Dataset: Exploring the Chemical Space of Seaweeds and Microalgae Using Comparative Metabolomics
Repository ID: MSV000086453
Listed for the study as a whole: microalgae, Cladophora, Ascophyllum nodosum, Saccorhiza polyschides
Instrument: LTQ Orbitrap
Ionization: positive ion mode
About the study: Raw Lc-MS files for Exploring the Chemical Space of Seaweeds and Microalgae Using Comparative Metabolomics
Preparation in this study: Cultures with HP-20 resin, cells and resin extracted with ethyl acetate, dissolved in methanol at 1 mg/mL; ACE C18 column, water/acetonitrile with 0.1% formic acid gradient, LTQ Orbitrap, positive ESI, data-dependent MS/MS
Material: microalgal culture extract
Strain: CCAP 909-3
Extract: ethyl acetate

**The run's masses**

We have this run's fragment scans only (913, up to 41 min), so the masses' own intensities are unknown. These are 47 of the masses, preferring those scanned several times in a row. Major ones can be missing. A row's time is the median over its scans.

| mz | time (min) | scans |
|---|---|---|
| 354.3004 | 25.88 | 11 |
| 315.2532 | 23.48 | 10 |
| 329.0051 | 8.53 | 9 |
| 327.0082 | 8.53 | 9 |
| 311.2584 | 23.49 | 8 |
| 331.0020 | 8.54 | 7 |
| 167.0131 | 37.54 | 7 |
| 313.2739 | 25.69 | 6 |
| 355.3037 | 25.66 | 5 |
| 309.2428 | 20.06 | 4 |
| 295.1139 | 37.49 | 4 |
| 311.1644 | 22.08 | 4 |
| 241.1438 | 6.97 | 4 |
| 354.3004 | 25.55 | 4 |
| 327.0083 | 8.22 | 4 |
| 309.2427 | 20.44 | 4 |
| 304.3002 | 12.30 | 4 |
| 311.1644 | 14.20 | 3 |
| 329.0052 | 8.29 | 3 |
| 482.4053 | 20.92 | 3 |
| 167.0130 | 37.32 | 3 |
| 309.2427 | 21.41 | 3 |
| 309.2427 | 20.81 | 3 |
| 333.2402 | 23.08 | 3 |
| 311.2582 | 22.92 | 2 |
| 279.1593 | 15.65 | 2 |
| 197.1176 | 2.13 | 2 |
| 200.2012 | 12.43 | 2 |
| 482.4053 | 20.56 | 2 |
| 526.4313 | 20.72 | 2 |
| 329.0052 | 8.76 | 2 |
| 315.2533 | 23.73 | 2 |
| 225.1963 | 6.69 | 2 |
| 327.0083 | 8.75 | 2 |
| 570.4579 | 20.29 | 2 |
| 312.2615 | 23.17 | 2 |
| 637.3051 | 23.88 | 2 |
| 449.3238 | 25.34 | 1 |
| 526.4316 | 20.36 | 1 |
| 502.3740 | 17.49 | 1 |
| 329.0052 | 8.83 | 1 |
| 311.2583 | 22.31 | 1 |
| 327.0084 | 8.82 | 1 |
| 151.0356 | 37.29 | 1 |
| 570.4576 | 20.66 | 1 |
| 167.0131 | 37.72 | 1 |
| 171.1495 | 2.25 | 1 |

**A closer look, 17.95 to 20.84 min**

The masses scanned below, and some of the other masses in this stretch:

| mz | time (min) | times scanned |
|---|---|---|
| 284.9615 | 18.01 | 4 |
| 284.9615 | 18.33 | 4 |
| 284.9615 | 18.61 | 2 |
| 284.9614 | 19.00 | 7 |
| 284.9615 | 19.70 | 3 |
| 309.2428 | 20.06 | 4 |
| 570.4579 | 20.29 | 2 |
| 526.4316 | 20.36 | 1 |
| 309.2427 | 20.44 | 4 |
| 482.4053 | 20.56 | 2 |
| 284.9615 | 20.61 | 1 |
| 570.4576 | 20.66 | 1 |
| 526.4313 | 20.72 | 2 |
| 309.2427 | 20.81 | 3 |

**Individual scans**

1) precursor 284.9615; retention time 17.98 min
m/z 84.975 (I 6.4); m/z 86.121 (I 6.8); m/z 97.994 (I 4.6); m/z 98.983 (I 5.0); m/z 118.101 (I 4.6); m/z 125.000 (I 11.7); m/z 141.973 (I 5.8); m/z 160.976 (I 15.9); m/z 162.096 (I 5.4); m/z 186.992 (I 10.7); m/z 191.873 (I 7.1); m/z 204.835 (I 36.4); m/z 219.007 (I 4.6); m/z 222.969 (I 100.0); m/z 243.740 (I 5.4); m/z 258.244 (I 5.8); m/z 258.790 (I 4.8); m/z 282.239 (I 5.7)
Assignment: [M+H]+ of C6H12Cl3O4P, probably Tris(2-chloroethyl) phosphate, O=P(OCCCl)(OCCCl)OCCCl. Estimated probability 0.87. Likely class: Organic phosphoric acids and derivatives. This scan alone may not settle the call.
Structure candidates for C6H12Cl3O4P [M+H]+, most likely first:
- Tris(2-chloroethyl) phosphate, O=P(OCCCl)(OCCCl)OCCCl: 87%
- none of these: 13%

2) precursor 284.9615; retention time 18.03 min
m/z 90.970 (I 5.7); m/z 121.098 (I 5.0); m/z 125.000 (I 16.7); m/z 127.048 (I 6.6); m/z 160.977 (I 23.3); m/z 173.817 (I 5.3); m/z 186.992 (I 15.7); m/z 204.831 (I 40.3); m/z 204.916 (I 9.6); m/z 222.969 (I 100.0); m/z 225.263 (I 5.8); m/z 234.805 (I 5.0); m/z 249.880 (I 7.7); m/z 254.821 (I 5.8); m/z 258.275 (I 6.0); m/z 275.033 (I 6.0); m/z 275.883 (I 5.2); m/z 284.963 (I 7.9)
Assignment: [M+H]+ of C6H12Cl3O4P, probably Tris(2-chloroethyl) phosphate, O=P(OCCCl)(OCCCl)OCCCl. Estimated probability 0.87. Likely class: Organic phosphoric acids and derivatives. This scan alone may not settle the call.
Structure candidates for C6H12Cl3O4P [M+H]+, most likely first:
- Tris(2-chloroethyl) phosphate, O=P(OCCCl)(OCCCl)OCCCl: 87%
- none of these: 13%

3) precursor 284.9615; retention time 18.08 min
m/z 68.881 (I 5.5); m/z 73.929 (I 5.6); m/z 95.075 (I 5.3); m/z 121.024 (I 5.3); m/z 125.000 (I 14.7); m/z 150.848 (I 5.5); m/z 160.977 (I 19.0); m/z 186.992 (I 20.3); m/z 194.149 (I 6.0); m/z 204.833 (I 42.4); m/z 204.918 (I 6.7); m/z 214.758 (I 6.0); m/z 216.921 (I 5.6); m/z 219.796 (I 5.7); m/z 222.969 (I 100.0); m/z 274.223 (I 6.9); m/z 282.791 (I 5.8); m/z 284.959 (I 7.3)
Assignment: [M+H]+ of C6H12Cl3O4P, probably Tris(2-chloroethyl) phosphate, O=P(OCCCl)(OCCCl)OCCCl. This scan alone may not settle the call. Estimated probability 0.89.
Structure candidates for C6H12Cl3O4P [M+H]+, most likely first:
- Tris(2-chloroethyl) phosphate, O=P(OCCCl)(OCCCl)OCCCl: 89%
- none of these: 11%

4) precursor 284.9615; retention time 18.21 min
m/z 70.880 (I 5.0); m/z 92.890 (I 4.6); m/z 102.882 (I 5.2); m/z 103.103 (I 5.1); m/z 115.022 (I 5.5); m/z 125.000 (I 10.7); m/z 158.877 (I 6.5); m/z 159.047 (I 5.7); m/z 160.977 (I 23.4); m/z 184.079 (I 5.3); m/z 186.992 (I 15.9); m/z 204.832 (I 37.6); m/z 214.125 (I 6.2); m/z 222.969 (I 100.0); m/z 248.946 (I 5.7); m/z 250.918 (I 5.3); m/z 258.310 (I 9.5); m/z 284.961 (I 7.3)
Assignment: Ion formula C6H13Cl3O4P+; adduct and structure open. This scan alone may not settle the call.

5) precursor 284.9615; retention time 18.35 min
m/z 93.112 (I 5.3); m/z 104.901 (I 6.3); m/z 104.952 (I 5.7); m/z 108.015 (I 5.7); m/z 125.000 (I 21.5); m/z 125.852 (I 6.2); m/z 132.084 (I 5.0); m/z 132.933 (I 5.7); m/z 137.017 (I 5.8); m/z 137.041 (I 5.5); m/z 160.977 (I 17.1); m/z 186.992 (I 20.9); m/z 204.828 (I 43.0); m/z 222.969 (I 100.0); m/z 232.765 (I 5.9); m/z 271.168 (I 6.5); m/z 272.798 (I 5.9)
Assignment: [M+H]+ of C6H12Cl3O4P, probably Tris(2-chloroethyl) phosphate, O=P(OCCCl)(OCCCl)OCCCl. Estimated probability 0.87. Likely class: Organic phosphoric acids and derivatives. This scan alone may not settle the call.
Structure candidates for C6H12Cl3O4P [M+H]+, most likely first:
- Tris(2-chloroethyl) phosphate, O=P(OCCCl)(OCCCl)OCCCl: 87%
- none of these: 13%

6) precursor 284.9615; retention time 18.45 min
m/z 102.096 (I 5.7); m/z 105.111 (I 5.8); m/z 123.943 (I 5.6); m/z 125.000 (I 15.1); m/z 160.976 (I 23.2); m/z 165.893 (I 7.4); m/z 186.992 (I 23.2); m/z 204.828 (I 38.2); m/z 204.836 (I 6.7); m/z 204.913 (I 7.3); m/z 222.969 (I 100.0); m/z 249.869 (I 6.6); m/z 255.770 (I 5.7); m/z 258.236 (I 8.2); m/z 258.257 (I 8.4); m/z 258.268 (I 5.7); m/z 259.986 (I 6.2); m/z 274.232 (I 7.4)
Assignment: [M+H]+ of C6H12Cl3O4P, probably Tris(2-chloroethyl) phosphate, O=P(OCCCl)(OCCCl)OCCCl. Estimated probability 0.87. Likely class: Organic phosphoric acids and derivatives. This scan alone may not settle the call.
Structure candidates for C6H12Cl3O4P [M+H]+, most likely first:
- Tris(2-chloroethyl) phosphate, O=P(OCCCl)(OCCCl)OCCCl: 87%
- none of these: 13%

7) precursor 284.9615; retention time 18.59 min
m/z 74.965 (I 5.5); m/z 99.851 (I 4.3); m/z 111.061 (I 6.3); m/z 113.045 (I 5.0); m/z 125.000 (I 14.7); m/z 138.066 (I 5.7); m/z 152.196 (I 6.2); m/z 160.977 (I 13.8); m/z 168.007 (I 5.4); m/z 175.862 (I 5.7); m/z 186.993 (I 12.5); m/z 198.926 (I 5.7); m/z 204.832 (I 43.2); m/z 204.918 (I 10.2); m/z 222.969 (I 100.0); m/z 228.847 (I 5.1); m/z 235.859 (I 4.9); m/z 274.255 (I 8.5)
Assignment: Ion formula C6H13Cl3O4P+; adduct and structure open. This scan alone may not settle the call.

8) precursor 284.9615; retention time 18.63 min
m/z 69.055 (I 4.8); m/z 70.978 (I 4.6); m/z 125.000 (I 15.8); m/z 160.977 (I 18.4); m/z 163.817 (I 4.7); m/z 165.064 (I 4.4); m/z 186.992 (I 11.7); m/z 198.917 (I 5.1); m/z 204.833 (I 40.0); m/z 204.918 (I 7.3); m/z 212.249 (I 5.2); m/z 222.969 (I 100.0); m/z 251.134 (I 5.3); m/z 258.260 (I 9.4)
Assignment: [M+H]+ of C6H12Cl3O4P, probably Tris(2-chloroethyl) phosphate, O=P(OCCCl)(OCCCl)OCCCl. This scan alone may not settle the call. Estimated probability 0.84.
Structure candidates for C6H12Cl3O4P [M+H]+, most likely first:
- Tris(2-chloroethyl) phosphate, O=P(OCCCl)(OCCCl)OCCCl: 84%
- none of these: 16%

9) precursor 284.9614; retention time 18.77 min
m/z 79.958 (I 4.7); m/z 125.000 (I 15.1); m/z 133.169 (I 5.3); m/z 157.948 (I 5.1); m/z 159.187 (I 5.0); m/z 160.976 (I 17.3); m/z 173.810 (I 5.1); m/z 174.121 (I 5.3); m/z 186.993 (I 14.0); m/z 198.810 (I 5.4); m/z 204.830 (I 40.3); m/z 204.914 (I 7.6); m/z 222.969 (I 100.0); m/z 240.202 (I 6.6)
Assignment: Likely Tris(2-chloroethyl) phosphate, O=P(OCCCl)(OCCCl)OCCCl or a close isomer (C6H12Cl3O4P, [M+H]+). Estimated probability 0.70. Likely class: Organic phosphoric acids and derivatives.
Structure candidates for C6H12Cl3O4P [M+H]+, most likely first:
- Tris(2-chloroethyl) phosphate, O=P(OCCCl)(OCCCl)OCCCl: 44%
- none of these: 56%

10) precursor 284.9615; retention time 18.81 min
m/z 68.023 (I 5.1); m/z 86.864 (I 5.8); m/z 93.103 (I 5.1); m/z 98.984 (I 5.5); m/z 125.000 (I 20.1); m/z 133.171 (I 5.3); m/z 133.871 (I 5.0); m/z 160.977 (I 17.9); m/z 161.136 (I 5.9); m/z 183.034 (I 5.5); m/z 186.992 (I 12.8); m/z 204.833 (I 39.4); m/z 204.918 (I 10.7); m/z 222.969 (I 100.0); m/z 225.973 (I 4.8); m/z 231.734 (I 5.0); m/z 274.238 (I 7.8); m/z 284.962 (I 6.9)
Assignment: [M+H]+ of C6H12Cl3O4P, probably Tris(2-chloroethyl) phosphate, O=P(OCCCl)(OCCCl)OCCCl. Estimated probability 0.87. Likely class: Organic phosphoric acids and derivatives. This scan alone may not settle the call.
Structure candidates for C6H12Cl3O4P [M+H]+, most likely first:
- Tris(2-chloroethyl) phosphate, O=P(OCCCl)(OCCCl)OCCCl: 87%
- none of these: 13%

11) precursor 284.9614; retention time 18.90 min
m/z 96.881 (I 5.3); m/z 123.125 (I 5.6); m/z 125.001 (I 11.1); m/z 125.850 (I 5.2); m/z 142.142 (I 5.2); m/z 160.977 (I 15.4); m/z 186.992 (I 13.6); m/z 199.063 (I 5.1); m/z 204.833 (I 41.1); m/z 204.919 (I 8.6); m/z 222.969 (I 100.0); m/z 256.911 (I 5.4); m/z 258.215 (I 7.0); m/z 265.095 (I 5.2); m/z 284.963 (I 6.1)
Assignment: Ion formula C6H13Cl3O4P+; adduct and structure open. This scan alone may not settle the call.

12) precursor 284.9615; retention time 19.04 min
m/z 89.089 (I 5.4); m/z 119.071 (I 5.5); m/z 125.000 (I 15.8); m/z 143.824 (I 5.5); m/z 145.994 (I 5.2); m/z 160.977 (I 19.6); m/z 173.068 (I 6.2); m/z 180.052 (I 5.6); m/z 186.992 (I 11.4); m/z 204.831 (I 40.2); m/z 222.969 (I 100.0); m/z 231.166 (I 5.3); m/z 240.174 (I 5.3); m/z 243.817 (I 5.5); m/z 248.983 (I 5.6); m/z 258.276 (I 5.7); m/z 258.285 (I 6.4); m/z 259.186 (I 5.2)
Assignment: [M+H]+ of C6H12Cl3O4P, probably Tris(2-chloroethyl) phosphate, O=P(OCCCl)(OCCCl)OCCCl. This scan alone may not settle the call. Estimated probability 0.84.
Structure candidates for C6H12Cl3O4P [M+H]+, most likely first:
- Tris(2-chloroethyl) phosphate, O=P(OCCCl)(OCCCl)OCCCl: 84%
- none of these: 16%

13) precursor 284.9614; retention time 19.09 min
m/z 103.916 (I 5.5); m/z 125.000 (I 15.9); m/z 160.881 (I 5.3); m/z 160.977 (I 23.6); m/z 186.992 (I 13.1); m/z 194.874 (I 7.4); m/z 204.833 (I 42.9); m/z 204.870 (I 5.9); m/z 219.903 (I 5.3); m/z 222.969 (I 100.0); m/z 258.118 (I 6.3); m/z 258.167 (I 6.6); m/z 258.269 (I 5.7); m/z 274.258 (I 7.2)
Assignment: [M+H]+ of C6H12Cl3O4P, probably Tris(2-chloroethyl) phosphate, O=P(OCCCl)(OCCCl)OCCCl. Estimated probability 0.78. Likely class: Organic phosphoric acids and derivatives. This scan alone may not settle the call.
Structure candidates for C6H12Cl3O4P [M+H]+, most likely first:
- Tris(2-chloroethyl) phosphate, O=P(OCCCl)(OCCCl)OCCCl: 78%
- none of these: 22%

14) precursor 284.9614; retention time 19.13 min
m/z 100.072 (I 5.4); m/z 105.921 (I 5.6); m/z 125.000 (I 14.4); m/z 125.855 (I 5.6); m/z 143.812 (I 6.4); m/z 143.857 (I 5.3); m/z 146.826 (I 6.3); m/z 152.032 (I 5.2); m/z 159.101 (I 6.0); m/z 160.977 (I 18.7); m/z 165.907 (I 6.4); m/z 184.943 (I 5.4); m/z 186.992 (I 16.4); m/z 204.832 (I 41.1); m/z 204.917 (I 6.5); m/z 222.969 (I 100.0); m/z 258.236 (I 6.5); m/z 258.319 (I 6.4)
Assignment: [M+H]+ of C6H12Cl3O4P, probably Tris(2-chloroethyl) phosphate, O=P(OCCCl)(OCCCl)OCCCl. Estimated probability 0.87. Likely class: Organic phosphoric acids and derivatives. This scan alone may not settle the call.
Structure candidates for C6H12Cl3O4P [M+H]+, most likely first:
- Tris(2-chloroethyl) phosphate, O=P(OCCCl)(OCCCl)OCCCl: 87%
- none of these: 13%

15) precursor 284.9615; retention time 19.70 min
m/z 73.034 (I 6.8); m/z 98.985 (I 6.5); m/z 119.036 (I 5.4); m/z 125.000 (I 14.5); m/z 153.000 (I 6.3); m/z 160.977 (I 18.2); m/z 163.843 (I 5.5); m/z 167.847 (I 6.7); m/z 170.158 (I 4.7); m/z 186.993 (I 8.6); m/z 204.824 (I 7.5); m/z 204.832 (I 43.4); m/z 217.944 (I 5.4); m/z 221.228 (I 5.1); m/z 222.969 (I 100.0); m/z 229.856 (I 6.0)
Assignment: Ion formula C6H13Cl3O4P+; adduct and structure open. This scan alone may not settle the call.

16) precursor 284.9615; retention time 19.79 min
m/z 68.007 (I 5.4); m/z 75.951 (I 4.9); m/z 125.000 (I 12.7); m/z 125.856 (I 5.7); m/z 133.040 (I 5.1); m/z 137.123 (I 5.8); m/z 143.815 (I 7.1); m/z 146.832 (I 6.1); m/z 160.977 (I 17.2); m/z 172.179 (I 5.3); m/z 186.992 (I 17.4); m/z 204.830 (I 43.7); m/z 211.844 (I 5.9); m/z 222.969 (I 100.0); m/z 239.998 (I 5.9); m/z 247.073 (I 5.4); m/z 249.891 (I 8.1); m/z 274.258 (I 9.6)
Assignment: [M+H]+ of C6H12Cl3O4P, probably Tris(2-chloroethyl) phosphate, O=P(OCCCl)(OCCCl)OCCCl. Estimated probability 0.89. Likely class: Organic phosphoric acids and derivatives. This scan alone may not settle the call.
Structure candidates for C6H12Cl3O4P [M+H]+, most likely first:
- Tris(2-chloroethyl) phosphate, O=P(OCCCl)(OCCCl)OCCCl: 89%
- none of these: 11%

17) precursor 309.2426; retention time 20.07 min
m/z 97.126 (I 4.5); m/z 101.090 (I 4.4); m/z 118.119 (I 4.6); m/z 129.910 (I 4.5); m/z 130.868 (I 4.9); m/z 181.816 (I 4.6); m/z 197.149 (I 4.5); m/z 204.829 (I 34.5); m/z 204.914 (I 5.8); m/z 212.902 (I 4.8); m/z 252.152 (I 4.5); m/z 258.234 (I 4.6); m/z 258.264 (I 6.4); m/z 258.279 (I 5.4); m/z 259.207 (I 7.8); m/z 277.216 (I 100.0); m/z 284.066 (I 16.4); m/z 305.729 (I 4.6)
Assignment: Ion formula probably C19H33O3+. Estimated probability 0.68.
Assigned peaks:
- m/z 277.216 C18H29O2+ loss of CH4O

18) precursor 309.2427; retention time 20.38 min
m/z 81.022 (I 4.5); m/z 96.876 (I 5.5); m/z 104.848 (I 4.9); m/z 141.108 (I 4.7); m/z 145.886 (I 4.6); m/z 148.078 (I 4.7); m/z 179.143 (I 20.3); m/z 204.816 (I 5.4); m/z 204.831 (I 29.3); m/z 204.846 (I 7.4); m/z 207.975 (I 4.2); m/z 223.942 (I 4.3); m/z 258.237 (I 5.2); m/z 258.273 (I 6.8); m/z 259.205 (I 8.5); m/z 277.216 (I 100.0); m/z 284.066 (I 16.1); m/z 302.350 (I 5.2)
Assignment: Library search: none. Candidate ion formulas, none certain: C19H33O3+, score 0.26. Precursor loses CH4O to 277.216.

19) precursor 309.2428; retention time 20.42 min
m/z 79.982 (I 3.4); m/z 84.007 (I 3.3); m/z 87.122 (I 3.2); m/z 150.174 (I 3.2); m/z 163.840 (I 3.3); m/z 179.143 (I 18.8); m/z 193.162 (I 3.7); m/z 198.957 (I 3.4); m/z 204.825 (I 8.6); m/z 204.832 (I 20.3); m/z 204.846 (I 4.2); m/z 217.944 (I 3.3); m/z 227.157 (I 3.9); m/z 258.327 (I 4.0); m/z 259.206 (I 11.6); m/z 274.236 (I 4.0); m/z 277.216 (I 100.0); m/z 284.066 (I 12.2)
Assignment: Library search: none. Candidate ion formulas, none certain: C19H33O3+, score 0.13. Precursor loses CH4O to 277.216.

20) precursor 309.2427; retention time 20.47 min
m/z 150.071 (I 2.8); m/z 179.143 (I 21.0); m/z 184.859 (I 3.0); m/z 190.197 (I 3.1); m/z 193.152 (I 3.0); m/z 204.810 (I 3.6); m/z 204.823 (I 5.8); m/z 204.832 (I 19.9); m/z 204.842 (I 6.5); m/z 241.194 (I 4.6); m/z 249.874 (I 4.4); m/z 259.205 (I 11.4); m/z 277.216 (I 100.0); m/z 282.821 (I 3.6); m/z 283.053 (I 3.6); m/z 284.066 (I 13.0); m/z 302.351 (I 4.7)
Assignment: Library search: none. Candidate ion formulas, none certain: C19H33O3+, score 0.51. If C19H33O3+: assigned ions: 277.216 C18H29O2+, 259.205 C18H27O+, 179.143 C12H19O+. Precursor loses CH4O to 277.216.

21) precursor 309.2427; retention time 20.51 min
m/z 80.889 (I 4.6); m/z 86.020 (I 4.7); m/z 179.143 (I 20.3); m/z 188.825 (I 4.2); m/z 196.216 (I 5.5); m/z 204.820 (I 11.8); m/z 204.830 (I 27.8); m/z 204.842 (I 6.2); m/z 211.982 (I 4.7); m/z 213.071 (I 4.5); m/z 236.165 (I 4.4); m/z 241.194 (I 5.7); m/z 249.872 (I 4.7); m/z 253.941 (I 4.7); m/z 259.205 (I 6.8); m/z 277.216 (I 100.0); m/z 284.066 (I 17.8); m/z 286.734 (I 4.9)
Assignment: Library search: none. Candidate ion formulas, none certain: C19H33O3+, score 0.34. Precursor loses CH4O to 277.216.

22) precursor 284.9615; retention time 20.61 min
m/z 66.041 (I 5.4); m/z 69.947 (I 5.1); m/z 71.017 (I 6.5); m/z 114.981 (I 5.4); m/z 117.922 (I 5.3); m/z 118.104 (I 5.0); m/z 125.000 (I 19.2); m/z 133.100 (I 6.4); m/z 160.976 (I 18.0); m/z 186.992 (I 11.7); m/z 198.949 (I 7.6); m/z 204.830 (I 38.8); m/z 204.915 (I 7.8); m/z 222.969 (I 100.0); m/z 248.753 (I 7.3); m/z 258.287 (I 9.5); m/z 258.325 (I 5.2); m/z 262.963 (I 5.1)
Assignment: [M+H]+ of C6H12Cl3O4P, probably Tris(2-chloroethyl) phosphate, O=P(OCCCl)(OCCCl)OCCCl. Estimated probability 0.87. Likely class: Organic phosphoric acids and derivatives. This scan alone may not settle the call.
Structure candidates for C6H12Cl3O4P [M+H]+, most likely first:
- Tris(2-chloroethyl) phosphate, O=P(OCCCl)(OCCCl)OCCCl: 87%
- none of these: 13%

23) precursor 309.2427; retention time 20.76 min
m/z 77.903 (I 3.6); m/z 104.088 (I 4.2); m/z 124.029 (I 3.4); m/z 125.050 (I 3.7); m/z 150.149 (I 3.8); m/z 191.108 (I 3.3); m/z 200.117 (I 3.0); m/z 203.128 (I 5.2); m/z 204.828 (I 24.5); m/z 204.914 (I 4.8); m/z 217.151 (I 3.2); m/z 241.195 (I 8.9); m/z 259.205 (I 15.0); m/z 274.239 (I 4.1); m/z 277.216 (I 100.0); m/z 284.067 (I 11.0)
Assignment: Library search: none. Candidate ion formulas, none certain: C19H33O3+, score 0.59. If C19H33O3+: fragment formulas: 277.216 C18H29O2+, 259.205 C18H27O+, 241.195 C18H25+. Precursor loses CH4O to 277.216.

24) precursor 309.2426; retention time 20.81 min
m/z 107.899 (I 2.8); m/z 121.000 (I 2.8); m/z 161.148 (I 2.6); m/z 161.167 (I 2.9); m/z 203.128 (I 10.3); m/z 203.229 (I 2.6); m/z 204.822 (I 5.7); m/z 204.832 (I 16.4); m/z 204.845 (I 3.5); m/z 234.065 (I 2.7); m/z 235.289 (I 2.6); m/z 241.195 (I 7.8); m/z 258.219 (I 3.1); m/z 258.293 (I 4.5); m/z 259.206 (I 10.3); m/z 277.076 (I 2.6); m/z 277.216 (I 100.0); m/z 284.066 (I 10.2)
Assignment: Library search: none. Candidate ion formulas, none certain: C19H33O3+, score 0.16. Precursor loses CH4O to 277.216.

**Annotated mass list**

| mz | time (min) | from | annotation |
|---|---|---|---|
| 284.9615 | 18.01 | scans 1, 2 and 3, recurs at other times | likely Tris(2-chloroethyl) phosphate, C6H12Cl3O4P [M+H]+, usually a lab contaminant (perhaps background, or a peak's tail) |
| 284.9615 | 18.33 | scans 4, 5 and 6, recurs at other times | likely Tris(2-chloroethyl) phosphate, C6H12Cl3O4P [M+H]+, usually a lab contaminant (perhaps background, or a peak's tail) |
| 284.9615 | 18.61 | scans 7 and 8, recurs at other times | likely Tris(2-chloroethyl) phosphate, C6H12Cl3O4P [M+H]+, usually a lab contaminant (perhaps background, or a peak's tail) |
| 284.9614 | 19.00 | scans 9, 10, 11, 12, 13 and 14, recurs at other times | likely Tris(2-chloroethyl) phosphate or an isomer, C6H12Cl3O4P [M+H]+, usually a lab contaminant (perhaps background, or a peak's tail) |
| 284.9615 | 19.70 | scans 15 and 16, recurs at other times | likely Tris(2-chloroethyl) phosphate, C6H12Cl3O4P [M+H]+, usually a lab contaminant (perhaps background, or a peak's tail) |
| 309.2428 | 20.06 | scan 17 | tentatively C19H33O3+ |
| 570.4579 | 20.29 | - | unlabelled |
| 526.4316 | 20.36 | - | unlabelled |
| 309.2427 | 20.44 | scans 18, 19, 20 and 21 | unlabelled |
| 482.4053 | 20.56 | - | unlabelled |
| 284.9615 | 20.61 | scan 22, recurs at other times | likely Tris(2-chloroethyl) phosphate, C6H12Cl3O4P [M+H]+, usually a lab contaminant (perhaps background, or a peak's tail) |
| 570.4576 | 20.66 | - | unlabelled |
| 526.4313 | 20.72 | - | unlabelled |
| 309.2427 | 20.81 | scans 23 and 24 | unlabelled |